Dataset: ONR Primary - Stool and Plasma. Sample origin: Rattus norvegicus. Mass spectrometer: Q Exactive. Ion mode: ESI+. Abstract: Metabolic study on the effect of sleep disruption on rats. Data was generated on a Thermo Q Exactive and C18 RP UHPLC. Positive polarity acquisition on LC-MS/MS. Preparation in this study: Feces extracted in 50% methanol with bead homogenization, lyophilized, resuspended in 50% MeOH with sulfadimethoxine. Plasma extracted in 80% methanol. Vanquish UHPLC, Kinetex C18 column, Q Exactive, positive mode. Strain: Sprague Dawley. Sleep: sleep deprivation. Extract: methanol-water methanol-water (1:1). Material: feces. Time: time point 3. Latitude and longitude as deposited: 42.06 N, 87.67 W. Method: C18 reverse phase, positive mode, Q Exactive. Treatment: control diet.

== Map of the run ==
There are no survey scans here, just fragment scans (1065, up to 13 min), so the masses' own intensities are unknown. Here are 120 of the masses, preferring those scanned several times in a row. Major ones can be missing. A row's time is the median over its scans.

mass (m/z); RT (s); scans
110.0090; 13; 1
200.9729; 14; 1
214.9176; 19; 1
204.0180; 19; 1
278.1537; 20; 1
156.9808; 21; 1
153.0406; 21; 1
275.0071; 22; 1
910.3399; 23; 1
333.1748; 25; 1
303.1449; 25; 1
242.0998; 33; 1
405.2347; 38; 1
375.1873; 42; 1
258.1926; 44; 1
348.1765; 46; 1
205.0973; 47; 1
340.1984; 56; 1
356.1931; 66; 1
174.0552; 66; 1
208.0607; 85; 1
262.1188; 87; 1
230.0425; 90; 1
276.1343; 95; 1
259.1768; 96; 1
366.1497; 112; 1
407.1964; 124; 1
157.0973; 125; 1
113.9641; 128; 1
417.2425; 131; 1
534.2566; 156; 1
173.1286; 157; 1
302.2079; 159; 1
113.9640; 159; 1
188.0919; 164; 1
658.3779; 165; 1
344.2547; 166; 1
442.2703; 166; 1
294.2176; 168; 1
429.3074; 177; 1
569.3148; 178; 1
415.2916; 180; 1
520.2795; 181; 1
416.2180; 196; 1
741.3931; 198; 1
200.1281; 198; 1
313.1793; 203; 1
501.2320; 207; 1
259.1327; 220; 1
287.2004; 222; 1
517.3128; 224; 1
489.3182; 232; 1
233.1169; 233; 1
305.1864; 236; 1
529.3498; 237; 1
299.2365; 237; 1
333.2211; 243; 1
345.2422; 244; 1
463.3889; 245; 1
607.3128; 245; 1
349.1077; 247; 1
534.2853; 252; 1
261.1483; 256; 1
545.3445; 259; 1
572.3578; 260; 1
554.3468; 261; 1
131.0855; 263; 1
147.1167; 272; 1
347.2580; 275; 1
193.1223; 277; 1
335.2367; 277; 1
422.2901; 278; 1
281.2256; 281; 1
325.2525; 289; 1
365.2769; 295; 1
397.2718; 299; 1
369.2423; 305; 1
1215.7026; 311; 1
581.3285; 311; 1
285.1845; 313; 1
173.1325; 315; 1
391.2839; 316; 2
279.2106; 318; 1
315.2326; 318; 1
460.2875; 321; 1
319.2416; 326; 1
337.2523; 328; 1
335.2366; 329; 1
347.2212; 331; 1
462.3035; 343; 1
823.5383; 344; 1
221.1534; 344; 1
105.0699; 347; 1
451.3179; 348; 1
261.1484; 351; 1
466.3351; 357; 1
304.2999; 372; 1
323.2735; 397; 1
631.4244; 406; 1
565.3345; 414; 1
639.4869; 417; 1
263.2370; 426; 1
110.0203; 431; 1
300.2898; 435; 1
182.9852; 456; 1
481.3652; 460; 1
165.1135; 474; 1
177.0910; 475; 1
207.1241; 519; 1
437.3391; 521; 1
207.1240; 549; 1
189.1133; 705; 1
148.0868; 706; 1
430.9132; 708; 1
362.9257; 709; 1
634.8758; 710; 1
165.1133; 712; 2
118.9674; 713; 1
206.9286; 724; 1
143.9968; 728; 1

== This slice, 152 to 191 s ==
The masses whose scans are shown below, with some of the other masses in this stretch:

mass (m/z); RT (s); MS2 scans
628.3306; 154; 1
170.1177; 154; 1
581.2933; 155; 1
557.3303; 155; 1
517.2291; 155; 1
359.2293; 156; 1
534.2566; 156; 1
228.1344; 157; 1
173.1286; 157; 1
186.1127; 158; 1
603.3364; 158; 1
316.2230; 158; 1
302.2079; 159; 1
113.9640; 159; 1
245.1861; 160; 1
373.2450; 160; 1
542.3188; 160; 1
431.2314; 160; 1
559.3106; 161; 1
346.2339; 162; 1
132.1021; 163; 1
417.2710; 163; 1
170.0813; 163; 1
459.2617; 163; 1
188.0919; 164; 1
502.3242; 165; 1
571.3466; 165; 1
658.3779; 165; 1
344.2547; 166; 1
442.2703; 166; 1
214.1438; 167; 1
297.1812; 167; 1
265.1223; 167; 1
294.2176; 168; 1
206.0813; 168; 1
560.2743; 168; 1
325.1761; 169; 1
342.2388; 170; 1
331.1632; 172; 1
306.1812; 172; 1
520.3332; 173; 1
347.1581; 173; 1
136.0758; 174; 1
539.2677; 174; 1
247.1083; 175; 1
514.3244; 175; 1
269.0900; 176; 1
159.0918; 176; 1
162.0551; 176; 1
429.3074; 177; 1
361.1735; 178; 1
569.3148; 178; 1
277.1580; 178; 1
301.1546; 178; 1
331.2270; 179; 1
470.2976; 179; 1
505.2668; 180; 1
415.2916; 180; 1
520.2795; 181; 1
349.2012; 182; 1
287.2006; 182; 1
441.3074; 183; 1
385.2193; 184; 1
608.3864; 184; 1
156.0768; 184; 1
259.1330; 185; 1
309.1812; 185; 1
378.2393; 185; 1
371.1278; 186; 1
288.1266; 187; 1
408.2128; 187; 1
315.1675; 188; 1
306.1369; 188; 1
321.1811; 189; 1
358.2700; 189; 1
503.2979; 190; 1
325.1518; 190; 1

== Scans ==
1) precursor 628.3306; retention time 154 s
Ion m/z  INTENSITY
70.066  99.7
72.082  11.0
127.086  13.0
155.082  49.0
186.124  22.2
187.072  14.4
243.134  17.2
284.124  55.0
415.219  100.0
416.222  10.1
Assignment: C27H46N7O10+; most likely C27H45N7O10 as [M+H]+. No structure assigned. Estimated probability 0.93. Likely class: Carboxylic acids and derivatives.
Peaks: m/z 70.066 C4H8N+; m/z 72.082 C4H10N+; m/z 127.086 C6H11N2O+; m/z 155.082 C7H11N2O2+; m/z 186.124 C8H16N3O2+; m/z 187.072 C7H11N2O4+; m/z 243.134 C11H19N2O4+; m/z 284.124 C12H18N3O5+; m/z 415.219 C18H31N4O7+

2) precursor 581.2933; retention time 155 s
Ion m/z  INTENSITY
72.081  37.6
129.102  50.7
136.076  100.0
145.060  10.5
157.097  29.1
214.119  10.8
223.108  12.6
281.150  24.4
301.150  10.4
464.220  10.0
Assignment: Fragments with one fitting formula: 157.097 C7H13N2O2+, 136.076 C8H10NO+, 129.102 C6H13N2O+, 72.081 C4H10N+. Ranked ion formulas (unconfirmed): C26H41N6O9+ 0.17. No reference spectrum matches.

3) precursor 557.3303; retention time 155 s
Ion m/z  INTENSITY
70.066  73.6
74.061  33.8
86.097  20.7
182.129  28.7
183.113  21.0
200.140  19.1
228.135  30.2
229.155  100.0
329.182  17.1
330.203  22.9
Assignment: C25H45N6O8+; most likely C25H44N6O8 as [M+H]+. No structure assigned. Estimated probability 0.99.
Peaks: m/z 70.066 C4H8N+; m/z 74.061 C3H8NO+; m/z 86.097 C5H12N+; m/z 182.129 C9H16N3O+; m/z 183.113 C9H15N2O2+; m/z 200.140 C9H18N3O2+; m/z 228.135 C10H18N3O3+; m/z 229.155 C11H21N2O3+; m/z 329.182 C14H25N4O5+; m/z 330.203 C15H28N3O5+

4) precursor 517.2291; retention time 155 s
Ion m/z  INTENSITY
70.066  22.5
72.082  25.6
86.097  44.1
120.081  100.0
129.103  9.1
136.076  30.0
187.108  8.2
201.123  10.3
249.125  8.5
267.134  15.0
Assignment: C25H33N4O8+; most likely C25H32N4O8 as [M+H]+. No structure assigned. Estimated probability 0.82.
Ranked candidates for C25H32N4O8 [M+H]+: 0.07 CC(O)C(NC(=O)C(Cc1ccccc1)NC(=O)C(Cc1ccc(O)cc1)NC(=O)C(N)CO)C(=O)O (in silico); 0.05 CC(O)C(NC(=O)C(Cc1ccccc1)NC(=O)C(CO)NC(=O)C(N)Cc1ccc(O)cc1)C(=O)O (in silico); 0.88 none of these
Peaks: m/z 70.066 C4H8N+; m/z 72.082 C4H10N+; m/z 86.097 C5H12N+; m/z 120.081 C8H10N+; m/z 129.103 C6H13N2O+; m/z 136.076 C8H10NO+; m/z 187.108 C8H15N2O3+; m/z 201.123 C9H17N2O3+; m/z 267.134 C13H19N2O4+

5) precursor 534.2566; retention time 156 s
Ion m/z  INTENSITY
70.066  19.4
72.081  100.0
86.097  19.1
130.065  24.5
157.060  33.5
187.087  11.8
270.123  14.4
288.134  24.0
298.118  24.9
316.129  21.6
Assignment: Appears at about the same time as scan 4, and the two masses fit one molecule, C25H32N4O8, as [M+H]+ there and [M+NH4]+ here. So this ion is probably C25H36N5O8+.
Peaks: m/z 70.066 C4H8N+; m/z 72.081 C4H10N+; m/z 86.097 C5H12N+; m/z 130.065 C9H8N+; m/z 157.060 C6H9N2O3+; m/z 187.087 C11H11N2O+; m/z 270.123 C15H16N3O2+; m/z 288.134 C15H18N3O3+; m/z 298.118 C16H16N3O3+; m/z 316.129 C16H18N3O4+

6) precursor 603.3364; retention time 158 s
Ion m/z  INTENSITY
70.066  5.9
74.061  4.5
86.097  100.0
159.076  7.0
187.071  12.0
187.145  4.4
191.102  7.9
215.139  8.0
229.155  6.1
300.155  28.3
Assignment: Fragments with one fitting formula: 159.076 C6H11N2O3+, 86.097 C5H12N+. Ranked ion formulas (unconfirmed): C29H48N4NaO8+ 0.11. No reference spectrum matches.

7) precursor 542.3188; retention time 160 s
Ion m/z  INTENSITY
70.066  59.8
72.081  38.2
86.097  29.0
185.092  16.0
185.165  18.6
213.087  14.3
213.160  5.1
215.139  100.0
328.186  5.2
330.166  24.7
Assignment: Tentatively CC(C)CC(N)C(=O)NC(CC(=O)O)C(=O)NC(C(=O)N1CCCC1C(=O)NC(C(=O)O)C(C)C)C(C)C or a related isomer (C25H43N5O8, [M+H]+). Estimated probability 0.52. Likely class: Polypeptides.
Peaks: m/z 70.066 C4H8N+; m/z 72.081 C4H10N+; m/z 86.097 C5H12N+; m/z 185.092 C8H13N2O3+; m/z 185.165 C10H21N2O+; m/z 213.087 C9H13N2O4+; m/z 213.160 C11H21N2O2+; m/z 215.139 C10H19N2O3+; m/z 328.186 C15H26N3O5+; m/z 330.166 C14H24N3O6+

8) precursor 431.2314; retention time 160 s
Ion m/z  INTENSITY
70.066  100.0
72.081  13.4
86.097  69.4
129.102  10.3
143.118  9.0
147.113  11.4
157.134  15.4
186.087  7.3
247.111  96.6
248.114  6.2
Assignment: C19H35N4O5S+; most likely C19H34N4O5S as [M+H]+. No structure assigned. Estimated probability 0.96. Likely class: Polypeptides.
Ranked candidates for C19H34N4O5S [M+H]+: 0.26 CCC(C)C(NC(=O)C(C)N)C(=O)N1CCCC1C(=O)NC(CCSC)C(=O)O; 0.16 CSCCC(NC(=O)C1CCCN1C(=O)C(CC(C)C)NC(=O)C(C)N)C(=O)O; 0.58 none of these
Peaks: m/z 70.066 C4H8N+; m/z 72.081 C4H10N+; m/z 86.097 C5H12N+; m/z 129.102 C6H13N2O+; m/z 143.118 C7H15N2O+; m/z 147.113 C6H15N2O2+; m/z 157.134 C8H17N2O+; m/z 186.087 C7H12N3O3+; m/z 247.111 C10H19N2O3S+

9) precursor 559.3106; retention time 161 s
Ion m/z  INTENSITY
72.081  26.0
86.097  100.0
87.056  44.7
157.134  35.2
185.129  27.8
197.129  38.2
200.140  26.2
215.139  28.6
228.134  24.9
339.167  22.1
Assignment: Fragments with one fitting formula: 157.134 C8H17N2O+, 87.056 C3H7N2O+, 86.097 C5H12N+, 72.081 C4H10N+. Formula: undetermined. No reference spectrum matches.

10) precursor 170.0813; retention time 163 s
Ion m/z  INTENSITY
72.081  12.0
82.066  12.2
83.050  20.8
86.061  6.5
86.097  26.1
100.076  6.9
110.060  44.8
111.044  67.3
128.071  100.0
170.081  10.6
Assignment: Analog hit: 2-Acetamidophenol | CC(=O)Nc1ccccc1O | [M+H]+ | delta +18.0106 | +H2O. 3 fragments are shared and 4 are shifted. That gives C8H12NO3+. The formula is firmer than the structure.
Peaks: m/z 82.066 C5H8N+ loss of C3H4O3; m/z 83.050 C5H7O+ loss of C3H5NO2; m/z 100.076 C5H10NO+ loss of C3H2O2; m/z 110.060 C6H8NO+ loss of C2H4O2; m/z 111.044 C6H7O2+ loss of C2H5NO; m/z 128.071 C6H10NO2+ loss of C2H2O; m/z 170.081 C8H12NO3+ (precursor)

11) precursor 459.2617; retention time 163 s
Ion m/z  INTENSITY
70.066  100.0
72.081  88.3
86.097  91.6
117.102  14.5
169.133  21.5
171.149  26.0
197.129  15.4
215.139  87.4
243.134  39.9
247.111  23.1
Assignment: Fragments with one fitting formula: 171.149 C9H19N2O+, 169.133 C9H17N2O+, 117.102 C5H13N2O+, 86.097 C5H12N+, 72.081 C4H10N+. Formula: undetermined. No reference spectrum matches.

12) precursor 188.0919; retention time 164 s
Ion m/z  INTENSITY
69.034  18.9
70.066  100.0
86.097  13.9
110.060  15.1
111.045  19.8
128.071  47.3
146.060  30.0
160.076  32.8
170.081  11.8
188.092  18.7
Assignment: Ion formula C8H14NO4+; adduct and structure open. Estimated probability 0.99.
Ranked candidates: 0.13 CC(=O)NC1COC2C(O)COC12 as [M+H]+; 0.05 CC(=O)NC(C(O)C=O)C(O)C(C)O as [M+H-H2O]+; 0.05 4-acetamido-4,6-dideoxy-galactose, CC(=O)NC1C(C)OC(O)C(O)C1O as [M+H-H2O]+; 0.03 N-(3,4,5-trihydroxy-6-methyloxan-2-yl)acetamide, CC(=O)NC1OC(C)C(O)C(O)C1O as [M+H-H2O]+; 0.74 none of these
Peaks: m/z 69.034 C4H5O+; m/z 70.066 C4H8N+; m/z 86.097 C5H12N+; m/z 110.060 C6H8NO+ loss of C2H6O3; m/z 111.045 C6H7O2+ loss of C2H7NO2; m/z 128.071 C6H10NO2+ loss of C2H4O2; m/z 170.081 C8H12NO3+ loss of H2O; m/z 188.092 C8H14NO4+ (precursor)

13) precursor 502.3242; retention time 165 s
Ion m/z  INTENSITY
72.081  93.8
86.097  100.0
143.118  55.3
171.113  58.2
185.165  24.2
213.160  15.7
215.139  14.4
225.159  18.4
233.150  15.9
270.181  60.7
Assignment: C23H44N5O7+; most likely C23H43N5O7 as [M+H]+. No structure assigned. Estimated probability 0.98. Likely class: Carboxylic acids and derivatives.
Peaks: m/z 72.081 C4H10N+; m/z 86.097 C5H12N+; m/z 143.118 C7H15N2O+; m/z 171.113 C8H15N2O2+; m/z 185.165 C10H21N2O+; m/z 213.160 C11H21N2O2+; m/z 215.139 C10H19N2O3+; m/z 225.159 C12H21N2O2+; m/z 233.150 C10H21N2O4+; m/z 270.181 C13H24N3O3+

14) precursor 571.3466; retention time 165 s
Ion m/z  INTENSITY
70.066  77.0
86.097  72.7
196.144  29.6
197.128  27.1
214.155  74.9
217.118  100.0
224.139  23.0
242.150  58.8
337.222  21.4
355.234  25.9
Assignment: Fragments with one fitting formula: 86.097 C5H12N+, 70.066 C4H8N+. Formula: undetermined. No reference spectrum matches.

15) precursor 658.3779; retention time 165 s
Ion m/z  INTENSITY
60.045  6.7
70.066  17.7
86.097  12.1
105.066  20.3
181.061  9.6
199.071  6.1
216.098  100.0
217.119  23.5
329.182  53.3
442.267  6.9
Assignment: C29H52N7O10+; most likely C29H51N7O10 as [M+H]+. No structure assigned. Estimated probability 0.97. Likely class: Polypeptides.
Peaks: m/z 60.045 C2H6NO+; m/z 70.066 C4H8N+; m/z 86.097 C5H12N+; m/z 105.066 C3H9N2O2+; m/z 181.061 C8H9N2O3+; m/z 199.071 C8H11N2O4+; m/z 216.098 C8H14N3O4+; m/z 442.267 C20H36N5O6+

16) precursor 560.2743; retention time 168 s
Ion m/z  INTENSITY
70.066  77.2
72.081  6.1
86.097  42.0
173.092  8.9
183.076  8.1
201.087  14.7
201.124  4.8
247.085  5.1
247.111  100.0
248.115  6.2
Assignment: Ion formula C24H42N5O8S+; adduct and structure open. Estimated probability 0.98.
Peaks: m/z 70.066 C4H8N+; m/z 72.081 C4H10N+; m/z 86.097 C5H12N+; m/z 173.092 C7H13N2O3+; m/z 183.076 C8H11N2O3+; m/z 201.087 C8H13N2O4+; m/z 201.124 C9H17N2O3+

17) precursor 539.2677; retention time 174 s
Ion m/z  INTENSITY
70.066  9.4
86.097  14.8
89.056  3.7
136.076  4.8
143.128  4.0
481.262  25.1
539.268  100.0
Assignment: Fragments with one fitting formula: 136.076 C8H10NO+, 86.097 C5H12N+, 70.066 C4H8N+. Formula: undetermined. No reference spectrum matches.

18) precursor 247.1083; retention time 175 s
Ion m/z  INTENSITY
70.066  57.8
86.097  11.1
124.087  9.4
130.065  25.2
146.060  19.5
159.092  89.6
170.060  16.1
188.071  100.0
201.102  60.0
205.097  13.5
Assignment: [M+H]+, C13H14N2O3, CC(=O)NC(Cc1c[nH]c2ccccc12)C(=O)O, N-Acetyltryptophan [level 2]. (Organic acids and derivatives / Carboxylic acids and derivatives).
Peaks: m/z 130.065 C9H8N+ indolylmethyl (quinolinium); m/z 146.060 C9H8NO+; m/z 159.092 C10H11N2+ tryptophan immonium; m/z 170.060 C11H8NO+ loss of C2H7NO2; m/z 188.071 C11H10NO2+ (*C(Cc1c[nH]c2ccccc12)C(=O)O); m/z 201.102 C12H13N2O+ loss of CH2O2; m/z 205.097 C11H13N2O2+ loss of C2H2O

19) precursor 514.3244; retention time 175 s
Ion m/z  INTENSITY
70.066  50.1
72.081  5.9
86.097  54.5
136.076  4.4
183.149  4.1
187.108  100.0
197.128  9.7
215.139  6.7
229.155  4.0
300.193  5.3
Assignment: Tentative composition C24H44N5O7+. Estimated probability 0.67.
Peaks: m/z 70.066 C4H8N+; m/z 72.081 C4H10N+; m/z 86.097 C5H12N+; m/z 136.076 C8H10NO+; m/z 183.149 C10H19N2O+; m/z 187.108 C8H15N2O3+; m/z 197.128 C10H17N2O2+; m/z 215.139 C10H19N2O3+; m/z 229.155 C11H21N2O3+; m/z 300.193 C14H26N3O4+

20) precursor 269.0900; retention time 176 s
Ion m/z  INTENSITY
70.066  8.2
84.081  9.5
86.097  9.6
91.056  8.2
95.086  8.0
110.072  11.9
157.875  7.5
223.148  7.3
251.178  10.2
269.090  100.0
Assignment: Appears at about the same time as scan 18, and together they fit one molecule, C13H14N2O3, as [M+H]+ there and [M+Na]+ here. Without that clue: [M+Na]+ of C13H14N2O3; best candidate, uncertain: Antineoplaston A10, O=C1CCC(NC(=O)Cc2ccccc2)C(=O)N1.

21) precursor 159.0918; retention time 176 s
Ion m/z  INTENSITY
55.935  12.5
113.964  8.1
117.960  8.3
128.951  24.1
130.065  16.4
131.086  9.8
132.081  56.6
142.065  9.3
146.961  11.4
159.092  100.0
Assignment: Ion formula C10H11N2+; adduct and structure open.

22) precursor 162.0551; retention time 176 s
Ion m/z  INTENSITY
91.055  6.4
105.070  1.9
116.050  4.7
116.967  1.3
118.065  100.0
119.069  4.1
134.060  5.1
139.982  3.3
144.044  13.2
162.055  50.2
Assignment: [M+H]+ of Indole-3-carboxylic acid (C9H7NO2); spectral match. O=C(O)c1c[nH]c2ccccc12. Class: Organoheterocyclic compounds / Indoles and derivatives.
Peaks: m/z 91.055 C7H7+ loss of C2HNO2; m/z 116.050 C8H6N+ loss of CH2O2; m/z 118.065 C8H8N+ loss of CO2; m/z 134.060 C8H8NO+ loss of CO; m/z 144.044 C9H6NO+ loss of H2O; m/z 162.055 C9H8NO2+ (precursor)

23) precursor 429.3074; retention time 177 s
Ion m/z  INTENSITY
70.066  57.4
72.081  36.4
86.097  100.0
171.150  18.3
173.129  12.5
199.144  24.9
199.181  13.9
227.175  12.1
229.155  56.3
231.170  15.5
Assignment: C21H41N4O5+; most likely C21H40N4O5 as [M+H]+. No structure assigned. Estimated probability 0.92.
Peaks: m/z 70.066 C4H8N+; m/z 72.081 C4H10N+; m/z 86.097 C5H12N+; m/z 171.150 C9H19N2O+; m/z 173.129 C8H17N2O2+; m/z 199.144 C10H19N2O2+; m/z 199.181 C11H23N2O+; m/z 227.175 C12H23N2O2+; m/z 229.155 C11H21N2O3+; m/z 231.170 C11H23N2O3+

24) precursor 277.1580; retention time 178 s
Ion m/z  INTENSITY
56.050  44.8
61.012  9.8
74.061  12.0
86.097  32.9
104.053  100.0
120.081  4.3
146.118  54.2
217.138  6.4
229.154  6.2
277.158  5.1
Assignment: C12H25N2O3S+; most likely C12H24N2O3S as [M+H]+. No structure assigned. Estimated probability 0.99. Likely class: Carboxylic acids and derivatives.
Ranked candidates for C12H24N2O3S [M+H]+: 0.18 COC(=O)C(CC(C)C)NC(=O)C(N)CCSC (in silico); 0.82 none of these
Peaks: m/z 56.050 C3H6N+; m/z 61.012 C2H5S+; m/z 74.061 C3H8NO+; m/z 86.097 C5H12N+; m/z 104.053 C4H10NS+; m/z 120.081 C8H10N+; m/z 146.118 C7H16NO2+; m/z 217.138 C10H21N2OS+ loss of C2H4O2; m/z 229.154 C11H21N2O3+ loss of CH4S; m/z 277.158 C12H25N2O3S+ (precursor)

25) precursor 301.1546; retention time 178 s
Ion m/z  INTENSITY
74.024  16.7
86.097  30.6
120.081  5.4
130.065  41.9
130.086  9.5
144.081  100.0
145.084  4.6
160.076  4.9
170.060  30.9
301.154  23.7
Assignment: Ion formula C17H21N2O3+; adduct and structure open. Estimated probability 0.99.
Peaks: m/z 74.024 C2H4NO2+; m/z 86.097 C5H12N+; m/z 120.081 C8H10N+; m/z 130.065 C9H8N+; m/z 130.086 C6H12NO2+; m/z 144.081 C10H10N+; m/z 160.076 C10H10NO+; m/z 170.060 C11H8NO+; m/z 301.154 C17H21N2O3+ (precursor)

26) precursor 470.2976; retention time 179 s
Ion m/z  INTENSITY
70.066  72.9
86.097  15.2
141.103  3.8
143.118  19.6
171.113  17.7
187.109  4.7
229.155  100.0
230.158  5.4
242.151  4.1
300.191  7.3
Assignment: C22H40N5O6+; most likely C22H39N5O6 as [M+H]+. No structure assigned. Estimated probability 0.98.
Peaks: m/z 70.066 C4H8N+; m/z 86.097 C5H12N+; m/z 143.118 C7H15N2O+; m/z 171.113 C8H15N2O2+; m/z 187.109 C8H15N2O3+; m/z 229.155 C11H21N2O3+; m/z 242.151 C11H20N3O3+; m/z 300.191 C14H26N3O4+

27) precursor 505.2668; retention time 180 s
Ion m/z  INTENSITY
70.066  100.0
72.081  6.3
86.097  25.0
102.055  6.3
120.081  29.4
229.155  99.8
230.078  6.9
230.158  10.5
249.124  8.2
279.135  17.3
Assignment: C25H37N4O7+; most likely C25H36N4O7 as [M+H]+. No structure assigned. Estimated probability 0.93.
Peaks: m/z 70.066 C4H8N+; m/z 72.081 C4H10N+; m/z 86.097 C5H12N+; m/z 102.055 C4H8NO2+; m/z 120.081 C8H10N+; m/z 229.155 C11H21N2O3+; m/z 230.078 C8H12N3O5+; m/z 249.124 C13H17N2O3+; m/z 279.135 C14H19N2O4+

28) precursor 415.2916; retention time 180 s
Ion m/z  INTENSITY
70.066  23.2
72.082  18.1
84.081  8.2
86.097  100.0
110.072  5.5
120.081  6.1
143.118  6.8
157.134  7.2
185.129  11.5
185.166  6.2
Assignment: C20H39N4O5+; most likely C20H38N4O5 as [M+H]+. No structure assigned. Estimated probability 0.95. Likely class: Polypeptides.
Peaks: m/z 70.066 C4H8N+; m/z 72.082 C4H10N+; m/z 84.081 C5H10N+; m/z 86.097 C5H12N+; m/z 110.072 C5H8N3+; m/z 120.081 C8H10N+; m/z 143.118 C7H15N2O+; m/z 157.134 C8H17N2O+; m/z 185.129 C9H17N2O2+; m/z 185.166 C10H21N2O+

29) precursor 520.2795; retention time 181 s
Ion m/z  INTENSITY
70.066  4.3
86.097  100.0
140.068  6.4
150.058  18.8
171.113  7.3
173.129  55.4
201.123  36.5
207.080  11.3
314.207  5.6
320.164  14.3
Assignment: C22H42N5O7S+; most likely C22H41N5O7S as [M+H]+. No structure assigned. Estimated probability 0.99. Likely class: Polypeptides.
Peaks: m/z 70.066 C4H8N+; m/z 86.097 C5H12N+; m/z 150.058 C5H12NO2S+; m/z 171.113 C8H15N2O2+; m/z 173.129 C8H17N2O2+; m/z 201.123 C9H17N2O3+; m/z 320.164 C13H26N3O4S+

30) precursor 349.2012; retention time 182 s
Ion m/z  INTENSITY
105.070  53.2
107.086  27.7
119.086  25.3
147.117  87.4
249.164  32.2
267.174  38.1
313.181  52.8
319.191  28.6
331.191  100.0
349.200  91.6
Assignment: Level 4: C20H29O5+.
Peaks: m/z 105.070 C8H9+; m/z 107.086 C8H11+; m/z 119.086 C9H11+; m/z 147.117 C11H15+; m/z 249.164 C19H21+; m/z 267.174 C19H23O+; m/z 313.181 C20H25O3+ loss of 2 H2O; m/z 319.191 C19H27O4+ loss of CH2O; m/z 331.191 C20H27O4+ loss of H2O; m/z 349.200 C20H29O5+ (precursor)

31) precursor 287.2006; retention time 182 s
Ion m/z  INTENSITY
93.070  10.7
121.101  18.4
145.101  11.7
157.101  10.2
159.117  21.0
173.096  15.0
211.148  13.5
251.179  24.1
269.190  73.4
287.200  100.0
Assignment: Ion formula C19H27O2+; adduct and structure open. Estimated probability 1.00.
Ranked candidates for C19H26O2 [M+H]+: 0.06 CC12CCC3C(CC=C4CCCCC43C)C1CC(=O)C2=O; 0.04 CC12CCC3C(CC=C4CCCC(=O)C43C)C1CCC2=O; 0.90 none of these
Peaks: m/z 93.070 C7H9+; m/z 121.101 C9H13+; m/z 145.101 C11H13+; m/z 157.101 C12H13+; m/z 159.117 C12H15+; m/z 173.096 C12H13O+; m/z 211.148 C16H19+ loss of C3H8O2; m/z 251.179 C19H23+ loss of 2 H2O; m/z 269.190 C19H25O+ loss of H2O; m/z 287.200 C19H27O2+ (precursor)

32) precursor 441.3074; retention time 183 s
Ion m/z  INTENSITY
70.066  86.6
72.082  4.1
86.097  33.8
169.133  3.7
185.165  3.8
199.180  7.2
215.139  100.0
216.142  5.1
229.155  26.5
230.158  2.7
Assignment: C22H41N4O5+; most likely C22H40N4O5 as [M+H]+. No structure assigned. Estimated probability 1.00. Likely class: Polypeptides.
Ranked candidates for C22H40N4O5 [M+H]+: 0.04 CCC(C)C(NC(=O)C(N)CC(C)C)C(=O)N1CCCC1C(=O)NC(C(=O)O)C(C)C (in silico); 0.03 CC(C)CC(N)C(=O)NC(CC(C)C)C(=O)N1CCCC1C(=O)NC(C(=O)O)C(C)C (in silico); 0.03 CCC(C)C(N)C(=O)NC(C(=O)N1CCCC1C(=O)NC(C(=O)O)C(C)C)C(C)CC (in silico); 0.90 none of these
Peaks: m/z 70.066 C4H8N+; m/z 72.082 C4H10N+; m/z 86.097 C5H12N+; m/z 199.180 C11H23N2O+; m/z 215.139 C10H19N2O3+; m/z 229.155 C11H21N2O3+

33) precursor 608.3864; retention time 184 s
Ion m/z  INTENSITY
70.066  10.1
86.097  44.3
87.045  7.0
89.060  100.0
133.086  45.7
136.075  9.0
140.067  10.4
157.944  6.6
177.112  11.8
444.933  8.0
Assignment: Ion formula C26H58NO14+; adduct and structure open. Estimated probability 1.00. Likely class: Organooxygen compounds.
Peaks: m/z 87.045 C4H7O2+; m/z 89.060 C4H9O2+; m/z 133.086 C6H13O3+; m/z 177.112 C8H17O4+

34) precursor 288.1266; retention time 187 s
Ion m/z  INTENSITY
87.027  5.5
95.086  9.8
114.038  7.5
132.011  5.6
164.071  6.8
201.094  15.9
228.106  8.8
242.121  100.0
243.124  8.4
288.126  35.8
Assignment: Ion formula C13H22NO4S+; adduct and structure open. Estimated probability 0.91. Likely class: Carboxylic acids and derivatives.
Peaks: m/z 87.027 C4H7S+; m/z 95.086 C7H11+; m/z 114.038 C5H8NS+; m/z 132.011 C4H6NO2S+; m/z 164.071 C9H10NO2+; m/z 201.094 C10H17O2S+ loss of C3H5NO2; m/z 228.106 C11H18NO2S+ loss of C2H4O2; m/z 242.121 C12H20NO2S+ loss of CH2O2; m/z 288.126 C13H22NO4S+ (precursor)

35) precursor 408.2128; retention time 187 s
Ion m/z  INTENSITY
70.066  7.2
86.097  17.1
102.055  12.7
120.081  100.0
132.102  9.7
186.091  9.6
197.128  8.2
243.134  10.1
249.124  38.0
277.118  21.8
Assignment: C20H30N3O6+; most likely C20H29N3O6 as [M+H]+. No structure assigned. Estimated probability 0.95. Likely class: Polypeptides.
Ranked candidates for C20H29N3O6 [M+H]+: 0.10 Glu-Phe-Ile, CCC(C)C(NC(=O)C(Cc1ccccc1)NC(=O)C(N)CCC(=O)O)C(=O)O; 0.07 Glu-Ile-Phe, CCC(C)C(NC(=O)C(N)CCC(=O)O)C(=O)NC(Cc1ccccc1)C(=O)O; 0.83 none of these
Peaks: m/z 70.066 C4H8N+; m/z 86.097 C5H12N+; m/z 102.055 C4H8NO2+; m/z 120.081 C8H10N+; m/z 132.102 C6H14NO2+; m/z 186.091 C12H12NO+; m/z 197.128 C10H17N2O2+; m/z 243.134 C11H19N2O4+; m/z 249.124 C13H17N2O3+; m/z 277.118 C14H17N2O4+

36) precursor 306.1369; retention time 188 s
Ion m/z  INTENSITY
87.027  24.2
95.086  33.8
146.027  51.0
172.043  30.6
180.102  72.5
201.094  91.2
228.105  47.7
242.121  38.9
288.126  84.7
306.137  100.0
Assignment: C13H24NO5S+; most likely C13H23NO5S as [M+H]+. No structure assigned. Estimated probability 0.96. Likely class: Carboxylic acids and derivatives.
Peaks: m/z 87.027 C4H7S+; m/z 95.086 C7H11+; m/z 146.027 C5H8NO2S+; m/z 172.043 C7H10NO2S+; m/z 180.102 C10H14NO2+; m/z 201.094 C10H17O2S+; m/z 228.105 C11H18NO2S+ loss of C2H6O3; m/z 242.121 C12H20NO2S+ loss of CH2O2 + H2O; m/z 288.126 C13H22NO4S+ loss of H2O; m/z 306.137 C13H24NO5S+ (precursor)

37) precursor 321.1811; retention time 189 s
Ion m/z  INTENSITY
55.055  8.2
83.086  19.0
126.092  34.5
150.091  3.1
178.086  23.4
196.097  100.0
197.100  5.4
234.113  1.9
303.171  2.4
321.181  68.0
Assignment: Tentative composition C17H25N2O4+. Estimated probability 0.81.
Peaks: m/z 55.055 C4H7+; m/z 83.086 C6H11+; m/z 126.092 C7H12NO+; m/z 178.086 C10H12NO2+; m/z 196.097 C10H14NO3+; m/z 321.181 C17H25N2O4+ (precursor)

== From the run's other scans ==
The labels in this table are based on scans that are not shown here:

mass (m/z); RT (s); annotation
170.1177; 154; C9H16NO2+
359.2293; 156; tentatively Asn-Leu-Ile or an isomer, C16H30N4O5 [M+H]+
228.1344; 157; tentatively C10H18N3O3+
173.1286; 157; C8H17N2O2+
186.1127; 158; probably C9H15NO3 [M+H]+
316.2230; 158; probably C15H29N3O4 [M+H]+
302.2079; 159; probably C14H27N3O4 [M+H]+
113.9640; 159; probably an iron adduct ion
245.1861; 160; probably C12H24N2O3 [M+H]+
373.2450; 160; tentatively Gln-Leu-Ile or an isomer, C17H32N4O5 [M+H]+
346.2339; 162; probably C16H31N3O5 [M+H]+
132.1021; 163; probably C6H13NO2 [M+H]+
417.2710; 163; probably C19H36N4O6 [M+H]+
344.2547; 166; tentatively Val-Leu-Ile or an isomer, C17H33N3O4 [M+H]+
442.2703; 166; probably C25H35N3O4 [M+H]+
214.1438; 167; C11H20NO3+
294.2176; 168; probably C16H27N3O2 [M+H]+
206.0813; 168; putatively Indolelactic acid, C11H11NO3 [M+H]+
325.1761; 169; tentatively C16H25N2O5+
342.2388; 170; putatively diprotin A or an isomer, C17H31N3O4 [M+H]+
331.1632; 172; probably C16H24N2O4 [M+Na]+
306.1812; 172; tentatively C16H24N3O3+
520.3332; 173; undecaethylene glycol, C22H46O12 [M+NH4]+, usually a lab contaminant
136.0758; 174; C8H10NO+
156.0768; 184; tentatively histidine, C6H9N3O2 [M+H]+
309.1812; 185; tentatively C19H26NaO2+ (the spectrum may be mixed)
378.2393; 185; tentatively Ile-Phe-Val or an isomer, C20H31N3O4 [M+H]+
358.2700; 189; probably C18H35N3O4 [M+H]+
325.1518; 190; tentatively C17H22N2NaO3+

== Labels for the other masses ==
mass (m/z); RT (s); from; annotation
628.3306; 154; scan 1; probably C27H45N7O10 [M+H]+
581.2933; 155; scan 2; not assigned
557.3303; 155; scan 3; probably C25H44N6O8 [M+H]+
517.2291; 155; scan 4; probably C25H32N4O8 [M+H]+
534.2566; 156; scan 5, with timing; probably [M+NH4]+ of the molecule that gives 517.2291 (C25H32N4O8)
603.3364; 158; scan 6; not assigned
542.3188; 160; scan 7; tentatively CC(C)CC(N)C(=O)NC(CC(=O)O)C(=O)NC(C(=O)N1CCCC1C(=O)NC(C(=O)O)C(C)C)C(C)C or an isomer, C25H43N5O8 [M+H]+
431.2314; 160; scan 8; probably C19H34N4O5S [M+H]+
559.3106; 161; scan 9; not assigned
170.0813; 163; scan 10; C8H12NO3+
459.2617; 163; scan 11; not assigned
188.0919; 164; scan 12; C8H14NO4+
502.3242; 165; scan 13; probably C23H43N5O7 [M+H]+
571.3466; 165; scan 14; not assigned
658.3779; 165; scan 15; probably C29H51N7O10 [M+H]+
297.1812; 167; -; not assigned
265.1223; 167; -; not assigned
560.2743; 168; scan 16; C24H42N5O8S+
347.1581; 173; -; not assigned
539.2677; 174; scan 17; not assigned
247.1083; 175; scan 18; putatively N-Acetyltryptophan, C13H14N2O3 [M+H]+
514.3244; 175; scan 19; tentatively C24H44N5O7+
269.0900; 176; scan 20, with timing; tentatively Antineoplaston A10, C13H14N2O3 [M+Na]+, though it may just be [M+Na]+ of the molecule that gives 247.1083 (putatively N-Acetyltryptophan)
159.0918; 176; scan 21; probably C10H11N2+
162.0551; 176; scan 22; putatively Indole-3-carboxylic acid, C9H7NO2 [M+H]+
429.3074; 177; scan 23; probably C21H40N4O5 [M+H]+
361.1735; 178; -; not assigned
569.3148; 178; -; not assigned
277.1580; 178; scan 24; probably C12H24N2O3S [M+H]+
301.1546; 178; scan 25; C17H21N2O3+
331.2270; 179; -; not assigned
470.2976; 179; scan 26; probably C22H39N5O6 [M+H]+
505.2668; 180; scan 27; probably C25H36N4O7 [M+H]+
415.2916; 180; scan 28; probably C20H38N4O5 [M+H]+
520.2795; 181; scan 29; probably C22H41N5O7S [M+H]+
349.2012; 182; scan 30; C20H29O5+
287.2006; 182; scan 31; C19H27O2+
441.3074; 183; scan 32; probably C22H40N4O5 [M+H]+
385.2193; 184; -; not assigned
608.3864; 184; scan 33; C26H58NO14+
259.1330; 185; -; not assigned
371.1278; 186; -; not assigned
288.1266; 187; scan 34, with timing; probably [M+H-H2O]+ of the molecule that gives 306.1369 (C13H23NO5S)
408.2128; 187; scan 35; probably C20H29N3O6 [M+H]+
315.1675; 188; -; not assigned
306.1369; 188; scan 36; probably C13H23NO5S [M+H]+
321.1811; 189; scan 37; tentatively C17H25N2O4+
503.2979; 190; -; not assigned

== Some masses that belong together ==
- At 155 s, 2 masses probably come from one molecule, C25H32N4O8: 517.2291 [M+H]+ and 534.2566 [M+NH4]+.
- At 188 s, 2 masses probably come from one molecule, C13H23NO5S: 306.1369 [M+H]+ and 288.1266 [M+H-H2O]+.